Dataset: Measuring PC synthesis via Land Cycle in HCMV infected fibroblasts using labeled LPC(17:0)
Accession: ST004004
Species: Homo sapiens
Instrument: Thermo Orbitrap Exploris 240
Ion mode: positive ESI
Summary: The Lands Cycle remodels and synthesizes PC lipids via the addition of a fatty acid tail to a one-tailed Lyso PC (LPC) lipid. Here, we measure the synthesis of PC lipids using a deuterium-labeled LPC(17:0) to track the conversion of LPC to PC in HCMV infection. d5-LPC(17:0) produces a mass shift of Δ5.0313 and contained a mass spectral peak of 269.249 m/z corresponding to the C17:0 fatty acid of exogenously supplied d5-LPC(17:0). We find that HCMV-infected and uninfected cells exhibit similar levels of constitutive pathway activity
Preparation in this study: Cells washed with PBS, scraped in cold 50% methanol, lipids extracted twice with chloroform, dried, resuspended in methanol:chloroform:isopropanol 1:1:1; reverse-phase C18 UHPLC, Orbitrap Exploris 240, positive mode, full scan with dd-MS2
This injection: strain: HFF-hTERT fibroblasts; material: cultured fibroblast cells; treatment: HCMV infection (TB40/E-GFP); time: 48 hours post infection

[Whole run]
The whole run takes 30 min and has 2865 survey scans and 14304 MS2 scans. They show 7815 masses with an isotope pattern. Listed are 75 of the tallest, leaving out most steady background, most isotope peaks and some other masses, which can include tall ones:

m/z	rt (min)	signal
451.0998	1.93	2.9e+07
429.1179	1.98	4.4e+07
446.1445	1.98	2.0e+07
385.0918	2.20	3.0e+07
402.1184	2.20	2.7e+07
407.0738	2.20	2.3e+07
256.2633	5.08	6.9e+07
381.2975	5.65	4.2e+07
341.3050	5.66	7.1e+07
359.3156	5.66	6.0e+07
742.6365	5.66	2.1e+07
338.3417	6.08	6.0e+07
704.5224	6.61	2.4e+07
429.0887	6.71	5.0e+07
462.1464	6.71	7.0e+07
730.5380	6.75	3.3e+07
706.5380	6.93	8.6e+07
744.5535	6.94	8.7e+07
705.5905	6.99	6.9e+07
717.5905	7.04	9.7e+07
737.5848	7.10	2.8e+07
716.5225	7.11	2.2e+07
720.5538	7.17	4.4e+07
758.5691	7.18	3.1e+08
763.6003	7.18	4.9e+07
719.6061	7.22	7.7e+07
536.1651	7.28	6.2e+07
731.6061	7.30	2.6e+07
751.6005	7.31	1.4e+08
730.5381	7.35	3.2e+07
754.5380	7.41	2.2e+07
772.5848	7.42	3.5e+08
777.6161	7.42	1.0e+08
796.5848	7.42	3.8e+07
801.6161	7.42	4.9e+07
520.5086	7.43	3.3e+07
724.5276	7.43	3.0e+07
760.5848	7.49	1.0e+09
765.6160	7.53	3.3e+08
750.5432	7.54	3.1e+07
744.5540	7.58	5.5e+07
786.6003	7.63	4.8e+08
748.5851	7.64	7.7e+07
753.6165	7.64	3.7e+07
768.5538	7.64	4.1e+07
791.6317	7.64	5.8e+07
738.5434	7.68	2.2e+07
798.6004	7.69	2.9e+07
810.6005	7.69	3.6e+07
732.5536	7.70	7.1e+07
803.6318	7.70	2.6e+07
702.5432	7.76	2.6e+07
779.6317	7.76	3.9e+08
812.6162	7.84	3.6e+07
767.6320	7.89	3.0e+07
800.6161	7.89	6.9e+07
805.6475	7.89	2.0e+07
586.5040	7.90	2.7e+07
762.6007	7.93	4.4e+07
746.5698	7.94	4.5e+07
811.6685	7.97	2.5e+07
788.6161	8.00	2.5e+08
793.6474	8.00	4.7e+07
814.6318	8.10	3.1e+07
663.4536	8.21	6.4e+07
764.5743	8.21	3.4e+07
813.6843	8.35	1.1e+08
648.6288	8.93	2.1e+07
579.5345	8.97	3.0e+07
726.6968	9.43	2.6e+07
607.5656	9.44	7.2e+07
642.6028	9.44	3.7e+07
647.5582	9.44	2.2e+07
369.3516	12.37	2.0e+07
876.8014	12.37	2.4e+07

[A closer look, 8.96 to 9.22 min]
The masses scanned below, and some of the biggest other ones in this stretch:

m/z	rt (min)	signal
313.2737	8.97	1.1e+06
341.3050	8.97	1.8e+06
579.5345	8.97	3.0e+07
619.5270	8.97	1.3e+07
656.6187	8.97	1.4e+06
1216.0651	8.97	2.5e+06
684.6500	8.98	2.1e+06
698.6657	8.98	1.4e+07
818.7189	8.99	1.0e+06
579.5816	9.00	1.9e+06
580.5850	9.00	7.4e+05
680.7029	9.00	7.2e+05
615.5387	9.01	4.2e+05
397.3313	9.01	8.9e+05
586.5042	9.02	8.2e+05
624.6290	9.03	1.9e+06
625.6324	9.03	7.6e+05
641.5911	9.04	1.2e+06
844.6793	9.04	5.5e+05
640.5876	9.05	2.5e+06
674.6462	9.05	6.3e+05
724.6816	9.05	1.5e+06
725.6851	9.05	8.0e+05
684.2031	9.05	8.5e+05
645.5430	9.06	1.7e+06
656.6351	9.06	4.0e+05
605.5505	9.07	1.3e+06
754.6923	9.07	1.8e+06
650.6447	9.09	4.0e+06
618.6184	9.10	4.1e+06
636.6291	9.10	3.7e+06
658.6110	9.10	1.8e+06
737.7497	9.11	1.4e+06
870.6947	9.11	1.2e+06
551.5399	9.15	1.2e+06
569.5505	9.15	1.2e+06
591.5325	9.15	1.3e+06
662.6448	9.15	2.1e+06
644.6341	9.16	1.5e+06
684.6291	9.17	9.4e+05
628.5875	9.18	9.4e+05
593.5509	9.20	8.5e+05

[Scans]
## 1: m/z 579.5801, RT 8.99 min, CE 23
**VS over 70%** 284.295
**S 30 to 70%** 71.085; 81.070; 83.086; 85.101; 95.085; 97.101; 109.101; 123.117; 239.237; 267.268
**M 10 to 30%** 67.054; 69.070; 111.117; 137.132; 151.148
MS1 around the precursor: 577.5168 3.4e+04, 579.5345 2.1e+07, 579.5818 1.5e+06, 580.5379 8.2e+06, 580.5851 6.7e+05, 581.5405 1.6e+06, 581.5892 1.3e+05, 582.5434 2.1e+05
Best ion formula, uncertain: C37H75N2O2+. The spectrum may be mixed.
Chance of each structure for C37H74N2O2 [M+H]+: N-[(octadecanoylamino)methyl]octadecanamide, CCCCCCCCCCCCCCCCCC(=O)NCNC(=O)CCCCCCCCCCCCCCCCC 0.39; CC(C)CCCCCCCCCCCCCCC(=O)NCNC(=O)CCCCCCCCCCCCCCC(C)C 0.07; other 0.54
Peaks: m/z 284.295 C18H38NO+; m/z 267.268 C18H35O+; m/z 239.237 C16H31O+; m/z 151.148 C11H19+; m/z 137.132 C10H17+; m/z 123.117 C9H15+; m/z 111.117 C8H15+; m/z 109.101 C8H13+; m/z 97.101 C7H13+; m/z 95.085 C7H11+; m/z 85.101 C6H13+; m/z 83.086 C6H11+; m/z 81.070 C6H9+; m/z 71.085 C5H11+; m/z 69.070 C5H9+; m/z 67.054 C5H7+

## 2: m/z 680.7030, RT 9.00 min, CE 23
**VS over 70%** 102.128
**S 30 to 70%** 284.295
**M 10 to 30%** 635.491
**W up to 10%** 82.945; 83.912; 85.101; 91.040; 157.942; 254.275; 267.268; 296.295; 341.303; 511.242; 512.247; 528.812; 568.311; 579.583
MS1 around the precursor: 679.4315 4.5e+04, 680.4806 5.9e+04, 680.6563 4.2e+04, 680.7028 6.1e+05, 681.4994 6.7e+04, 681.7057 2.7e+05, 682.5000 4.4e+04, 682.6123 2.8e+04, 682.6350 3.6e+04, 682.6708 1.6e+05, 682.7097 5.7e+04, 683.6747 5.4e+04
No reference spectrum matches. Formula candidates: C43H90N3O2+, score 0.45.

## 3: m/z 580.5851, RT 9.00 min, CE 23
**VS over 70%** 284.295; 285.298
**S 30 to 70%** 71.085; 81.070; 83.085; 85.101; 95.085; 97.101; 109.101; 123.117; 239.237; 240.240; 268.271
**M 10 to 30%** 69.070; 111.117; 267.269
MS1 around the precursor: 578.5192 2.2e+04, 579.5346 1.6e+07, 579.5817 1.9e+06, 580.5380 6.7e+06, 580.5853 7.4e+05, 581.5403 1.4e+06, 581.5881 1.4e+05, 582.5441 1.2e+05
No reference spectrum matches. No formula scored well. The spectrum may be mixed.

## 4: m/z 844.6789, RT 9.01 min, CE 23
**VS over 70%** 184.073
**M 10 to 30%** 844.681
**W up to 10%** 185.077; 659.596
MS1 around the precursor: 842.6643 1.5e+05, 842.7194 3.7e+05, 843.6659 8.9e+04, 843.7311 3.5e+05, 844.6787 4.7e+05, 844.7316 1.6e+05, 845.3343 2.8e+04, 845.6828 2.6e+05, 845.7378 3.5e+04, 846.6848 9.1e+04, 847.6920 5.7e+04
Likely formula C48H94NO8P ([M+H]+, ion C48H95NO8P+).
Peaks: m/z 844.681 precursor; m/z 184.073 C5H15NO4P+

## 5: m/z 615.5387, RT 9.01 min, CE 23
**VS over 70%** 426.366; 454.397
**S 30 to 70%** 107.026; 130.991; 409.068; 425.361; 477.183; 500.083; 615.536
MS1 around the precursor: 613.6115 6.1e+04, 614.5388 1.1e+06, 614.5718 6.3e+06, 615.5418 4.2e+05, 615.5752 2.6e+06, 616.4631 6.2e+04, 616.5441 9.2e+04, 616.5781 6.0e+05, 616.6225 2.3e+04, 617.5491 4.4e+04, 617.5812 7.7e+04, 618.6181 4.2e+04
Best ion formula, uncertain: C36H72NO6+. What was isolated is the M+1 isotope of that ion. The spectrum may be mixed.

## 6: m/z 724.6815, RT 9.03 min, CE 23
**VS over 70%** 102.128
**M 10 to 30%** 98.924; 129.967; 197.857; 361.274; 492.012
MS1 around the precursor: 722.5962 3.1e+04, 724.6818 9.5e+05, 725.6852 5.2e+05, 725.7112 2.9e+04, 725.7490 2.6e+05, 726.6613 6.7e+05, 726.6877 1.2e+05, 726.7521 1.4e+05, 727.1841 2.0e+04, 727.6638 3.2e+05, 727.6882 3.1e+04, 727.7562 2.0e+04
Best ion formula, uncertain: C45H90NO5+.
Peaks: m/z 361.274 C23H37O3+

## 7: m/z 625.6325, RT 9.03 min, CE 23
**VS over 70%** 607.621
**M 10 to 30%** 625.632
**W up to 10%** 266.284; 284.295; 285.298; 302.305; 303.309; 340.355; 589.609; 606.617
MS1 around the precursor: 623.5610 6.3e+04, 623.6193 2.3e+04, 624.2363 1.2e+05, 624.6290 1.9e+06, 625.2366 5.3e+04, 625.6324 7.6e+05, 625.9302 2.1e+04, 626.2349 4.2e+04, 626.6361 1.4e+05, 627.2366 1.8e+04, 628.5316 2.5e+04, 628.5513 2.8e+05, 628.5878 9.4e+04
Ion formula C40H82NO3+; adduct and structure open. What was isolated is the M+1 isotope of that ion.

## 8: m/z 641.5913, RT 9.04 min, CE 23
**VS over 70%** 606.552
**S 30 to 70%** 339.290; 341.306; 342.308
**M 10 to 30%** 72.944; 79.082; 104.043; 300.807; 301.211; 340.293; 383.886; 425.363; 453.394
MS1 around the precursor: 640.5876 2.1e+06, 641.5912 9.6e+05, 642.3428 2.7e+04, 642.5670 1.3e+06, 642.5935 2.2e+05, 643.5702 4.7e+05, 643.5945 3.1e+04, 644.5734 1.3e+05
Best ion formula, uncertain: C39H78NO5+. What was isolated is the M+1 isotope of that ion.

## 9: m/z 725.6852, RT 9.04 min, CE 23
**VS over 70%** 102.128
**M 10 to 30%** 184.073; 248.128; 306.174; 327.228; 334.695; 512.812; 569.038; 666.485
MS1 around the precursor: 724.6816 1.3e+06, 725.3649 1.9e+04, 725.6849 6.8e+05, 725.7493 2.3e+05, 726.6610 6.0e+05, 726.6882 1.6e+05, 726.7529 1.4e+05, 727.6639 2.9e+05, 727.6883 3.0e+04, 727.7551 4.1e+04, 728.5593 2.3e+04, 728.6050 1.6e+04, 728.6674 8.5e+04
Best ion formula, uncertain: C45H90NO5+. What was isolated is the M+1 isotope of that ion.

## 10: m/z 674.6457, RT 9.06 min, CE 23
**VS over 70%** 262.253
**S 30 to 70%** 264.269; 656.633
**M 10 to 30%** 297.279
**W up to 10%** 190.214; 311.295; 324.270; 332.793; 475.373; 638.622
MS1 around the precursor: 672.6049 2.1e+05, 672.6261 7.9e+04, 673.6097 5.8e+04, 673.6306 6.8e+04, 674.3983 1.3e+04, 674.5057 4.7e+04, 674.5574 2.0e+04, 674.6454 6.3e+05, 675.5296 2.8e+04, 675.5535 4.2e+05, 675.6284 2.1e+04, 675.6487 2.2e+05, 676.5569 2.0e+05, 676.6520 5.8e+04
Tentatively the lipid Cer 44:3;O2 (C44H83NO3, [M+H]+).
Peaks: m/z 656.633 C44H82NO2+ (H2O lost); m/z 638.622 C44H80NO+ (2 H2O lost); m/z 311.295 C20H39O2+; m/z 297.279 C19H37O2+; m/z 264.269 C18H34N+; m/z 262.253 C18H32N+

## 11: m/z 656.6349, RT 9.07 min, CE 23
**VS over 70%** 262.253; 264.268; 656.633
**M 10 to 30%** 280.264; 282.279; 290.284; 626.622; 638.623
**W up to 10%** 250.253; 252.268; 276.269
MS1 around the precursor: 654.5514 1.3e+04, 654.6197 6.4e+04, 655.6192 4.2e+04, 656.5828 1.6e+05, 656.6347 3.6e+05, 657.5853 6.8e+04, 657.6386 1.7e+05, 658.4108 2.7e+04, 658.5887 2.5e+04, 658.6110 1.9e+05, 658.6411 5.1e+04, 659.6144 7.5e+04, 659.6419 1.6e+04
Comes out with scan 10, and the two masses fit one molecule, C44H83NO3, as [M+H]+ there and [M+H-H2O]+ here. The ion is then C44H82NO2+.
Peaks: m/z 656.633 precursor; m/z 638.623 C44H80NO+ (H2O lost); m/z 626.622 C43H80NO+ (CH2O lost); m/z 290.284 C20H36N+; m/z 282.279 C18H36NO+; m/z 280.264 C18H34NO+; m/z 264.268 C18H34N+; m/z 262.253 C18H32N+; m/z 252.268 C17H34N+; m/z 250.253 C17H32N+

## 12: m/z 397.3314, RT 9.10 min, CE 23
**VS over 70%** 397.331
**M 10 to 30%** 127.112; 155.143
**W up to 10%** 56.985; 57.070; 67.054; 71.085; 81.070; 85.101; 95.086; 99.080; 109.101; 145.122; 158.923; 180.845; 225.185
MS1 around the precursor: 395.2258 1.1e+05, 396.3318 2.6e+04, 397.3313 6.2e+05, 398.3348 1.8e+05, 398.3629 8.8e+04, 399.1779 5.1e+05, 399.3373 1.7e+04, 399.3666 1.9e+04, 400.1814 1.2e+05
Ion formula C24H45O4+; adduct and structure open. May be an in-source fragment.
Peaks: m/z 397.331 precursor; m/z 225.185 C14H25O2+ (C10H20O2 lost); m/z 155.143 C10H19O+; m/z 145.122 C8H17O2+; m/z 127.112 C8H15O+; m/z 109.101 C8H13+; m/z 99.080 C6H11O+; m/z 95.086 C7H11+; m/z 85.101 C6H13+; m/z 81.070 C6H9+; m/z 71.085 C5H11+; m/z 67.054 C5H7+; m/z 57.070 C4H9+

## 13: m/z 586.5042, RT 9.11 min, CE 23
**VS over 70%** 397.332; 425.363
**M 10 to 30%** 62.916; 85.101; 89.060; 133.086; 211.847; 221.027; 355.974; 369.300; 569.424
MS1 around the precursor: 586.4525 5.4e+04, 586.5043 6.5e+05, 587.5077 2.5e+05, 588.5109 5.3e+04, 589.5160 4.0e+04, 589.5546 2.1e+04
Best ion formula, uncertain: C34H68NO6+.
Peaks: m/z 425.363 C26H49O4+ (C8H19NO2 lost); m/z 397.332 C24H45O4+ (C10H23NO2 lost); m/z 369.300 C22H41O4+; m/z 85.101 C6H13+

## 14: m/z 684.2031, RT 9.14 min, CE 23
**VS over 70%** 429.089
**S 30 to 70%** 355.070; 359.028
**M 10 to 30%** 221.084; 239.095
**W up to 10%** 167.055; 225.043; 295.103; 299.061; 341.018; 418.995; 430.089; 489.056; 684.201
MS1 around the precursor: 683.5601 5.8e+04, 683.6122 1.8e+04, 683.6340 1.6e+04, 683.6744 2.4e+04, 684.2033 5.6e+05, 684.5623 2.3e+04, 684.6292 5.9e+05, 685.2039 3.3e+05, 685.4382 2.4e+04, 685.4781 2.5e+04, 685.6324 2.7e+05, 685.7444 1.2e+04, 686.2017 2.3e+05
Likely siloxane background ion. The spectrum may be mixed.

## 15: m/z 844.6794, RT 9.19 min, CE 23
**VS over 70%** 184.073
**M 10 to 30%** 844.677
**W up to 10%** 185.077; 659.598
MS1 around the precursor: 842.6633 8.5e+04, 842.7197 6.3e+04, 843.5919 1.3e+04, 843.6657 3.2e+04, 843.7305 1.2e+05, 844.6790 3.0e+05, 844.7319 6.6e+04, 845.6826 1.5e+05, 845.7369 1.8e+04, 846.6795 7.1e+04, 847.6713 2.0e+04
PC 40:1, C48H94NO8P, [M+H]+; phosphatidylcholine by its class-specific fragments.
Peaks: m/z 844.677 precursor; m/z 659.598 C43H79O4+; m/z 184.073 C5H15NO4P+

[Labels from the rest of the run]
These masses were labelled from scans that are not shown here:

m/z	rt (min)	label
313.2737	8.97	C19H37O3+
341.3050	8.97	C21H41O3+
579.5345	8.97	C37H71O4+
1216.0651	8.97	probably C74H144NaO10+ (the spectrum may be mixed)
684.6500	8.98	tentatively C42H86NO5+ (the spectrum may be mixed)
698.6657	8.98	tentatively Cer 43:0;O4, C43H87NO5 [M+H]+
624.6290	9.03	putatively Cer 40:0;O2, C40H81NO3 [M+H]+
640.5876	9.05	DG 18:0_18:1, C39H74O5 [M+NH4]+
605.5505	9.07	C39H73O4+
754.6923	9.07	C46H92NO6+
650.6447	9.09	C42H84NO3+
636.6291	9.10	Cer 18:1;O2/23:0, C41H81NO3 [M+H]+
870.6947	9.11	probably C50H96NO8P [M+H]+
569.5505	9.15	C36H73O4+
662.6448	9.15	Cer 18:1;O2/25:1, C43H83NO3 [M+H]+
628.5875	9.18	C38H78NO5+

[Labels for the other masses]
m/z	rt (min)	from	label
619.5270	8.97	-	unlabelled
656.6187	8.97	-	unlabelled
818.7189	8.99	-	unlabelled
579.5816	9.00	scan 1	tentatively C37H75N2O2+ (the spectrum may be mixed)
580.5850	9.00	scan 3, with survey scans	probably an isotope peak of 579.5816
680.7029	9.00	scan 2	unlabelled
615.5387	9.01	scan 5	perhaps an isotope peak of C36H72NO6+
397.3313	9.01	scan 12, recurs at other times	C24H45O4+ (perhaps background, or a peak's tail)
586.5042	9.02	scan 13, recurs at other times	tentatively C34H68NO6+ (perhaps background, or a peak's tail)
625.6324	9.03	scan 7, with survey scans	probably an isotope peak of 624.6290
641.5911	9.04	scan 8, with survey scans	probably an isotope peak of 640.5876
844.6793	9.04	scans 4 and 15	PC 40:1, C48H94NO8P [M+H]+
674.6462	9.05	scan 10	tentatively Cer 44:3;O2, C44H83NO3 [M+H]+
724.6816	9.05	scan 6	tentatively C45H90NO5+
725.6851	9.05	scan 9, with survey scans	probably an isotope peak of 724.6816
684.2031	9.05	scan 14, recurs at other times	probably a siloxane background ion (perhaps background, or a peak's tail)
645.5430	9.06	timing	probably [M+Na]+ of the molecule that gives 640.5876 (DG 18:0_18:1)
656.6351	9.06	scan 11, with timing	probably [M+H-H2O]+ of the molecule that gives 674.6462 (tentatively Cer 44:3;O2)
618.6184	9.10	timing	probably [M+H-H2O]+ of the molecule that gives 636.6291 (Cer 18:1;O2/23:0)
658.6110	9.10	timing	probably [M+Na]+ of the molecule that gives 636.6291 (Cer 18:1;O2/23:0)
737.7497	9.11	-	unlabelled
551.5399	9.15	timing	probably [M+H-H2O]+ of the molecule that gives 569.5505 (C36H72O4)
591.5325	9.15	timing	probably [M+Na]+ of the molecule that gives 569.5505 (C36H72O4)
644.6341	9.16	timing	probably [M+H-H2O]+ of the molecule that gives 662.6448 (Cer 18:1;O2/25:1)
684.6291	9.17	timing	probably [M+Na]+ of the molecule that gives 662.6448 (Cer 18:1;O2/25:1)
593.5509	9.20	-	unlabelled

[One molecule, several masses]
- At 9.05 min, 2 masses probably come from one molecule, DG 18:0_18:1 (C39H74O5): 640.5876 [M+NH4]+ and 645.5430 [M+Na]+.
- At 9.05 min, 2 masses probably come from one molecule, tentatively Cer 44:3;O2 (C44H83NO3): 674.6462 [M+H]+ and 656.6351 [M+H-H2O]+.
- At 9.10 min, 3 masses probably come from one molecule, Cer 18:1;O2/23:0 (C41H81NO3): 636.6291 [M+H]+, 658.6110 [M+Na]+ and 618.6184 [M+H-H2O]+.
- At 9.15 min, 3 masses probably come from one molecule, Cer 18:1;O2/25:1 (C43H83NO3): 662.6448 [M+H]+, 684.6291 [M+Na]+ and 644.6341 [M+H-H2O]+.
- At 9.15 min, 3 masses probably come from one molecule, C36H72O4: 569.5505 [M+H]+, 591.5325 [M+Na]+ and 551.5399 [M+H-H2O]+.